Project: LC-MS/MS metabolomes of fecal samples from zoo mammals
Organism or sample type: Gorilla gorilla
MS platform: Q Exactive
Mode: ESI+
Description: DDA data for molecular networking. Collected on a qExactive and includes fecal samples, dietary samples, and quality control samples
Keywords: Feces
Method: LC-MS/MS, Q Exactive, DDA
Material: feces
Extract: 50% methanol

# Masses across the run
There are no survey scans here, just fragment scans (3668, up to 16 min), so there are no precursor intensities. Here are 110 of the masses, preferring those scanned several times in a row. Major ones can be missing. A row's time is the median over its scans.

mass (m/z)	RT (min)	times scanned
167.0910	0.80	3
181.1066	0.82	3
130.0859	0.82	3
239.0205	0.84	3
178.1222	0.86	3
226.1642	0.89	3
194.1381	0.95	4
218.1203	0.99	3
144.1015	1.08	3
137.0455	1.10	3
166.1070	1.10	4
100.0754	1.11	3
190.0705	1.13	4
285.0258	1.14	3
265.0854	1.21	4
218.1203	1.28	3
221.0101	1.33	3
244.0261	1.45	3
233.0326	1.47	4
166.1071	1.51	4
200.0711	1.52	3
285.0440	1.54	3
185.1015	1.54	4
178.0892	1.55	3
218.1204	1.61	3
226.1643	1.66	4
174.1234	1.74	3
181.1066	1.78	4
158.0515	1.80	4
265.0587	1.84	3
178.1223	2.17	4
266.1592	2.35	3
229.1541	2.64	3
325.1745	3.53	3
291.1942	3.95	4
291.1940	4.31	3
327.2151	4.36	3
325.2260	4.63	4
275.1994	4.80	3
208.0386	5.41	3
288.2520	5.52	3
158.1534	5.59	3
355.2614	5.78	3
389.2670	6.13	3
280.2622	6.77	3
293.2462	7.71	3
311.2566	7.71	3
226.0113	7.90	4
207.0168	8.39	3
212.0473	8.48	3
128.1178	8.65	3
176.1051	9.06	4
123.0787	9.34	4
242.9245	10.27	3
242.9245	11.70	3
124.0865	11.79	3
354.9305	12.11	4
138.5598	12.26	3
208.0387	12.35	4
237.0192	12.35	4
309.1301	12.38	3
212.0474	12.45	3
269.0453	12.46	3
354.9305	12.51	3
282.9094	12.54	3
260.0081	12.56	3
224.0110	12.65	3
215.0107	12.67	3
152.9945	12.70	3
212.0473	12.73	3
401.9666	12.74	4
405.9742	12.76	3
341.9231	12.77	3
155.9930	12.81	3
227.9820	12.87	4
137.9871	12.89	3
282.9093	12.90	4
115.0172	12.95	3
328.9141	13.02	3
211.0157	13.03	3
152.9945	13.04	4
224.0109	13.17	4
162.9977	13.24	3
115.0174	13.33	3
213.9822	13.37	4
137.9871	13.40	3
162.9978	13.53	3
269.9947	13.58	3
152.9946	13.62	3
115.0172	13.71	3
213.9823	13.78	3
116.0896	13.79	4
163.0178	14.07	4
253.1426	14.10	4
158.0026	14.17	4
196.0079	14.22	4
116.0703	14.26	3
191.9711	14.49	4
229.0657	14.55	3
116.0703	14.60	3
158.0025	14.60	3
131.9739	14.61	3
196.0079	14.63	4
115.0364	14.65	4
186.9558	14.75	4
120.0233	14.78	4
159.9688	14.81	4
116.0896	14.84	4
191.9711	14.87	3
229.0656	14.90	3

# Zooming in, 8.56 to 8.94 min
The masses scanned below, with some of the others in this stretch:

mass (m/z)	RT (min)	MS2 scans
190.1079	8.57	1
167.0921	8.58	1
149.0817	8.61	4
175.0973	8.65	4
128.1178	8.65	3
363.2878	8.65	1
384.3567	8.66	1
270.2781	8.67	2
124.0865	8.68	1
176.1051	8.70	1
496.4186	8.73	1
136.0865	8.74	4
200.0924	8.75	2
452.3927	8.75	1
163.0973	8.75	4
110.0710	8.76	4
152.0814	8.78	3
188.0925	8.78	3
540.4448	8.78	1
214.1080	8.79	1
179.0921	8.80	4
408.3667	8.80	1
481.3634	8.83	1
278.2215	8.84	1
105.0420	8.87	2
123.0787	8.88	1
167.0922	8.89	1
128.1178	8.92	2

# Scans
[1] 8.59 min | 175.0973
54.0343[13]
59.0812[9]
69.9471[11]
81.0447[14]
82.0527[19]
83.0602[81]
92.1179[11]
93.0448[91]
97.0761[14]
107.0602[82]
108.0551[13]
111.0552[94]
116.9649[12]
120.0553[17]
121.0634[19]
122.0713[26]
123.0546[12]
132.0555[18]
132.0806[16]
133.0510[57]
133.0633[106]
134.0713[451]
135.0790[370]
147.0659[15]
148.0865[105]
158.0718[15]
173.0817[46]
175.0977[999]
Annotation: Peaks explained: 148.0865 C8H10N3+, 134.0713 C7H8N3+. Composition C9H11N4+; not identified further. Confidence 1.00.

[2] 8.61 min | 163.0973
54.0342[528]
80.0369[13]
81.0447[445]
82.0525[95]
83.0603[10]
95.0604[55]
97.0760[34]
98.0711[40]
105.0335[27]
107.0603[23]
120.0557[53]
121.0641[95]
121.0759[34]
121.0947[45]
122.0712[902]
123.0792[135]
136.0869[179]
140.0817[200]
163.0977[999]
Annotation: Fragment formulas: 122.0712 C6H8N3+, 81.0447 C4H5N2+, 54.0342 C3H4N+. Composition C8H11N4+; not identified further. Confidence 1.00.

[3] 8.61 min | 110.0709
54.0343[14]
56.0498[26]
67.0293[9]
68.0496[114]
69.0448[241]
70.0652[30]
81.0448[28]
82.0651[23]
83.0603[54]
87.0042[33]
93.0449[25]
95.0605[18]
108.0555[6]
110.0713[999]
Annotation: Assigned ions: 83.0603 C4H7N2+, 81.0448 C4H5N2+, 70.0652 C4H8N+, 69.0448 C3H5N2+, 68.0496 C4H6N+, 56.0498 C3H6N+. Composition C5H8N3+; not identified further. Confidence 1.00.

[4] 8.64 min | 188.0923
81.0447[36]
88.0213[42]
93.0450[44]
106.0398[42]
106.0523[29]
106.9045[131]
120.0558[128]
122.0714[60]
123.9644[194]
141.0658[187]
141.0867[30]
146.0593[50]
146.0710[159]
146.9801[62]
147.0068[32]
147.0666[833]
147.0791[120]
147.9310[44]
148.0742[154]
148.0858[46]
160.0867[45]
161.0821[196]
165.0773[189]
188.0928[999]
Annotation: Composition C9H10N5+; not identified further. Confidence 0.99.

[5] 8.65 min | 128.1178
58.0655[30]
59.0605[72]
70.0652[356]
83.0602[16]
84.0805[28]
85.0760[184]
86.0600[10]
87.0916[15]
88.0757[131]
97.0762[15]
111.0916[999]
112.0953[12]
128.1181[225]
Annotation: Peaks explained: 111.0916 C6H11N2+, 85.0760 C4H9N2+, 70.0652 C4H8N+, 59.0605 C2H7N2+. Composition C6H14N3+; not identified further. Confidence 1.00.
Candidates for C6H13N3 [M+H]+, with the chance of each: (2-methyl-1,4,5,6-tetrahydropyrimidin-6-yl)methanamine, CC1=NCCC(CN)N1: 12%; 3-(3-aminopropylamino)propanenitrile, N#CCCNCCCN: 6%; none of these: 82%

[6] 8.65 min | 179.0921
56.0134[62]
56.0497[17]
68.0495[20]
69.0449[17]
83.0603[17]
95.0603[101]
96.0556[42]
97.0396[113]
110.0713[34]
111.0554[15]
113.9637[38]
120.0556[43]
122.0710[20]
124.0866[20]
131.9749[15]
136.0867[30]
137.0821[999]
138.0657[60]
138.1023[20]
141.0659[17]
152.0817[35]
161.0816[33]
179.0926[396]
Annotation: Fragments: 137.0821 C6H9N4+, 97.0396 C4H5N2O+. Ion formula probably C8H11N4O+. Confidence 0.80.

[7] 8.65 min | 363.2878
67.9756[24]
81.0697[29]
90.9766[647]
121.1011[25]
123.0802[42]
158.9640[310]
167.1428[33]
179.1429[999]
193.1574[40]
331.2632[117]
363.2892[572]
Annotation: Neutral losses: CH4O to 331.2632. Ion formula probably C23H39O3+. This spectrum alone may not be enough to confirm it. Confidence 0.51.

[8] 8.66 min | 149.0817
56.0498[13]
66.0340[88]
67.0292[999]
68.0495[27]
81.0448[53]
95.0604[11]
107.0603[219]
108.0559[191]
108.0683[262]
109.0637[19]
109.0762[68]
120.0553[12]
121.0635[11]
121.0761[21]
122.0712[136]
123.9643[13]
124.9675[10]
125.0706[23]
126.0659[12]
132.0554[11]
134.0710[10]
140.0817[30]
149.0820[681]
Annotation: Assigned ions: 108.0559 C5H6N3+, 107.0603 C6H7N2+, 67.0292 C3H3N2+. Composition C7H9N4+; not identified further. Confidence 1.00.

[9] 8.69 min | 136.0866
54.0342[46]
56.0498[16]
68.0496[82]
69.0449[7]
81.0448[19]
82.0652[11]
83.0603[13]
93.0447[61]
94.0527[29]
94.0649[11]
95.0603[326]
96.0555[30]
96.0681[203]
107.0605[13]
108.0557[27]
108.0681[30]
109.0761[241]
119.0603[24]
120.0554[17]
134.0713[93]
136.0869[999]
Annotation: Peaks explained: 109.0761 C6H9N2+, 95.0603 C5H7N2+. Composition C7H10N3+; not identified further. Confidence 1.00.

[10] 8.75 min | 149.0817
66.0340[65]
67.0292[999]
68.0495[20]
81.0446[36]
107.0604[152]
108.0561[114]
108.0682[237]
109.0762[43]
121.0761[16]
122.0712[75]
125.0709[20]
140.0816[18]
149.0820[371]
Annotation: Assigned product ions: 107.0604 C6H7N2+, 67.0292 C3H3N2+. Composition C7H9N4+; not identified further. Confidence 1.00.

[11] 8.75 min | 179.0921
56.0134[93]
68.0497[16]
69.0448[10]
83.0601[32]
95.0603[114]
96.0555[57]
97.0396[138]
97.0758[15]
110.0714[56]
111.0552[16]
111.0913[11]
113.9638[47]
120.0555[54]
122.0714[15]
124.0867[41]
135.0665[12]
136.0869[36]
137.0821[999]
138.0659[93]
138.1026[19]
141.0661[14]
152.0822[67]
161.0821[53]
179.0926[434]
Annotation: Ion formula probably C8H11N4O+. Confidence 0.80.

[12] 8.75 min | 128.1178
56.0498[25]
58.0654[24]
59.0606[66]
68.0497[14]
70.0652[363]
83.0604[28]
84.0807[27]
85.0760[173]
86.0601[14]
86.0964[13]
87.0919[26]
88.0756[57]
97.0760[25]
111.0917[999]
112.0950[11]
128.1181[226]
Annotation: Fragments: 111.0917 C6H11N2+, 70.0652 C4H8N+. Composition C6H14N3+; not identified further. Confidence 1.00.
Candidates for C6H13N3 [M+H]+, with the chance of each: 2-(2-methyl-4,5-dihydroimidazol-1-yl)ethanamine, CC1=NCCN1CCN: 10%; none of these: 90%

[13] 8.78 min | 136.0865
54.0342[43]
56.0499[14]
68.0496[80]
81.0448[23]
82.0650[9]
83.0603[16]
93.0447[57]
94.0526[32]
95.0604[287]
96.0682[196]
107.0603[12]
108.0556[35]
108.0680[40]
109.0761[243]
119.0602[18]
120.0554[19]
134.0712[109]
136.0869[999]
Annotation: Assigned product ions: 109.0761 C6H9N2+, 95.0604 C5H7N2+, 93.0447 C5H5N2+, 68.0496 C4H6N+. Composition C7H10N3+; not identified further. Confidence 1.00.

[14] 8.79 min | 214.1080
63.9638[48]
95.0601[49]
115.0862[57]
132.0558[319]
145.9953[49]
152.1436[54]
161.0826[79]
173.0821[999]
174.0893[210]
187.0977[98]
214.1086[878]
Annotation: Fragments: 187.0977 C10H11N4+, 173.0821 C9H9N4+, 132.0558 C7H6N3+. Composition C11H12N5+; not identified further. Confidence 1.00.

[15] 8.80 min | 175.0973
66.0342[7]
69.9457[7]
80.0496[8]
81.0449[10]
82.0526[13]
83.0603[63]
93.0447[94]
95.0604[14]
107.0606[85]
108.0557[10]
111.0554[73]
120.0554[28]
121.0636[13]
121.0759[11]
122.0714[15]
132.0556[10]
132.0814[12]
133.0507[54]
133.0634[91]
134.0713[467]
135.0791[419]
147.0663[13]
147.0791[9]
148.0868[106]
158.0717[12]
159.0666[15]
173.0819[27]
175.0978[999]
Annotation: Fragments: 148.0868 C8H10N3+, 134.0713 C7H8N3+, 93.0447 C5H5N2+. Composition C9H11N4+; not identified further. Confidence 0.97.

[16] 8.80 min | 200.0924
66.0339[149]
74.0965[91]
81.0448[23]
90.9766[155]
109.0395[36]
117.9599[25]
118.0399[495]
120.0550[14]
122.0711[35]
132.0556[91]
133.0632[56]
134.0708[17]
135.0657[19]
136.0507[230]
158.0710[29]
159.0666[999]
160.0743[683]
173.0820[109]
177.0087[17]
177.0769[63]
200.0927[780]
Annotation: Fragment formulas: 159.0666 C8H7N4+, 118.0399 C6H4N3+, 66.0339 C4H4N+. Composition C10H10N5+; not identified further. Confidence 0.95.

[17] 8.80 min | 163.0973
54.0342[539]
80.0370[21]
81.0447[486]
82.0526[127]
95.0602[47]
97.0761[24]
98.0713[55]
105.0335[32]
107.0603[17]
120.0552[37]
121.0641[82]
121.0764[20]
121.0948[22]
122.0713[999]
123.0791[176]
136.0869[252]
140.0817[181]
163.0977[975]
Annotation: Peaks explained: 122.0713 C6H8N3+, 54.0342 C3H4N+. Composition C8H11N4+; not identified further. Confidence 1.00.

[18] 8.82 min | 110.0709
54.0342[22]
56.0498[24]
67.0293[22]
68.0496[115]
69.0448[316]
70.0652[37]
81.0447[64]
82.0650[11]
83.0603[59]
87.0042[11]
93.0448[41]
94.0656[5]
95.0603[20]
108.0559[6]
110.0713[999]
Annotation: Fragments: 81.0447 C4H5N2+, 69.0448 C3H5N2+, 68.0496 C4H6N+. Composition C5H8N3+; not identified further. Confidence 1.00.

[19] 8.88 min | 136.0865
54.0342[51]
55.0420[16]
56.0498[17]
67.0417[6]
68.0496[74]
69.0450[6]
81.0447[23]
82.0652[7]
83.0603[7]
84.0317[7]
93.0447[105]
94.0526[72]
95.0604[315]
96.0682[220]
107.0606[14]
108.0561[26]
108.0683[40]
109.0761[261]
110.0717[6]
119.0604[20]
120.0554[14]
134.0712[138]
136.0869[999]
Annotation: Peaks explained: 109.0761 C6H9N2+, 108.0561 C5H6N3+, 95.0604 C5H7N2+, 93.0447 C5H5N2+, 68.0496 C4H6N+, 54.0342 C3H4N+. Composition C7H10N3+; not identified further. Confidence 1.00.

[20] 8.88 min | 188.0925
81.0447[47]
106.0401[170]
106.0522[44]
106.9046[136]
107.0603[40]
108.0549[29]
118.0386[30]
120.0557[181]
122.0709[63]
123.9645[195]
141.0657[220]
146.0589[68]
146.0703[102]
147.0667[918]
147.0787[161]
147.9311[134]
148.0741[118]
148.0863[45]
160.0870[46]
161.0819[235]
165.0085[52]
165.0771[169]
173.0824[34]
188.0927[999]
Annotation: Assigned product ions: 161.0819 C8H9N4+, 147.0667 C7H7N4+, 120.0557 C6H6N3+, 106.0401 C5H4N3+. Composition C9H10N5+; not identified further. Confidence 0.99.

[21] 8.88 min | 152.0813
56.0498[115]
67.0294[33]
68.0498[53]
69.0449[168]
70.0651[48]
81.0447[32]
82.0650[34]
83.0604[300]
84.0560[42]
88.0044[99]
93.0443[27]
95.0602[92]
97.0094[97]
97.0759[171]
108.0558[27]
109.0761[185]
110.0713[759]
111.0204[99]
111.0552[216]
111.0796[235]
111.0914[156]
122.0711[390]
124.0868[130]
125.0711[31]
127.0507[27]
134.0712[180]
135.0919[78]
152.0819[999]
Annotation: Assigned product ions: 122.0711 C6H8N3+, 110.0713 C5H8N3+, 83.0604 C4H7N2+. Composition C7H10N3O+; not identified further. Confidence 0.94.

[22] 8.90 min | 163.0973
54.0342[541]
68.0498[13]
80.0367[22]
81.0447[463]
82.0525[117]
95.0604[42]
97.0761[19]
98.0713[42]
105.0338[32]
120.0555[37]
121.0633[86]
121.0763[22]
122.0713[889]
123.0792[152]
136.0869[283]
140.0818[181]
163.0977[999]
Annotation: Fragment formulas: 122.0713 C6H8N3+, 81.0447 C4H5N2+, 54.0342 C3H4N+. Composition C8H11N4+; not identified further. Confidence 1.00.

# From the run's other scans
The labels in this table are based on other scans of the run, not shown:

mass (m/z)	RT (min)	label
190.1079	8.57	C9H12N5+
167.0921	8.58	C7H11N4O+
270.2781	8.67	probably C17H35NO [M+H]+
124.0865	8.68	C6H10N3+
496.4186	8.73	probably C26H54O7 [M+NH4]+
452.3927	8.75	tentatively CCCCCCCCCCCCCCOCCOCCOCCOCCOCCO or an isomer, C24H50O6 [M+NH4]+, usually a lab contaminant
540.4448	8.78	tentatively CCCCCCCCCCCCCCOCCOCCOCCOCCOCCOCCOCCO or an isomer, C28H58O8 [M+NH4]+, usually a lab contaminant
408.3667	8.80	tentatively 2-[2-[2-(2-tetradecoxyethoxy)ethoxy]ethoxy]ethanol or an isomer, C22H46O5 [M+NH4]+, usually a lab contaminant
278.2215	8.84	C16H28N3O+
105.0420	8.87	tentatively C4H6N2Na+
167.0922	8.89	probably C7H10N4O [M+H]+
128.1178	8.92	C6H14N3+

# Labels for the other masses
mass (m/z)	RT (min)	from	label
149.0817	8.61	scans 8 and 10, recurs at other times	C7H9N4+ (perhaps background, or a peak's tail)
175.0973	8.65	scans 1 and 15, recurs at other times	C9H11N4+ (perhaps background, or a peak's tail)
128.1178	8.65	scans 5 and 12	C6H14N3+
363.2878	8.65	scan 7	tentatively C23H39O3+
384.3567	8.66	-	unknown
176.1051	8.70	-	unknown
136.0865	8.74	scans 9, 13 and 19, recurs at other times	C7H10N3+ (perhaps background, or a peak's tail)
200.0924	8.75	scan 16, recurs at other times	C10H10N5+ (perhaps background, or a peak's tail)
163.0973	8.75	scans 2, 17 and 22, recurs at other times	C8H11N4+ (perhaps background, or a peak's tail)
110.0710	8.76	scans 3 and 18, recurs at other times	C5H8N3+ (perhaps background, or a peak's tail)
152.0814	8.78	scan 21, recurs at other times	C7H10N3O+ (perhaps background, or a peak's tail)
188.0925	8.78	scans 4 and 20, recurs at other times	C9H10N5+ (perhaps background, or a peak's tail)
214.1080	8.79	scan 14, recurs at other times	C11H12N5+ (perhaps background, or a peak's tail)
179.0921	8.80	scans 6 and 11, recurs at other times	tentatively C8H11N4O+ (perhaps background, or a peak's tail)
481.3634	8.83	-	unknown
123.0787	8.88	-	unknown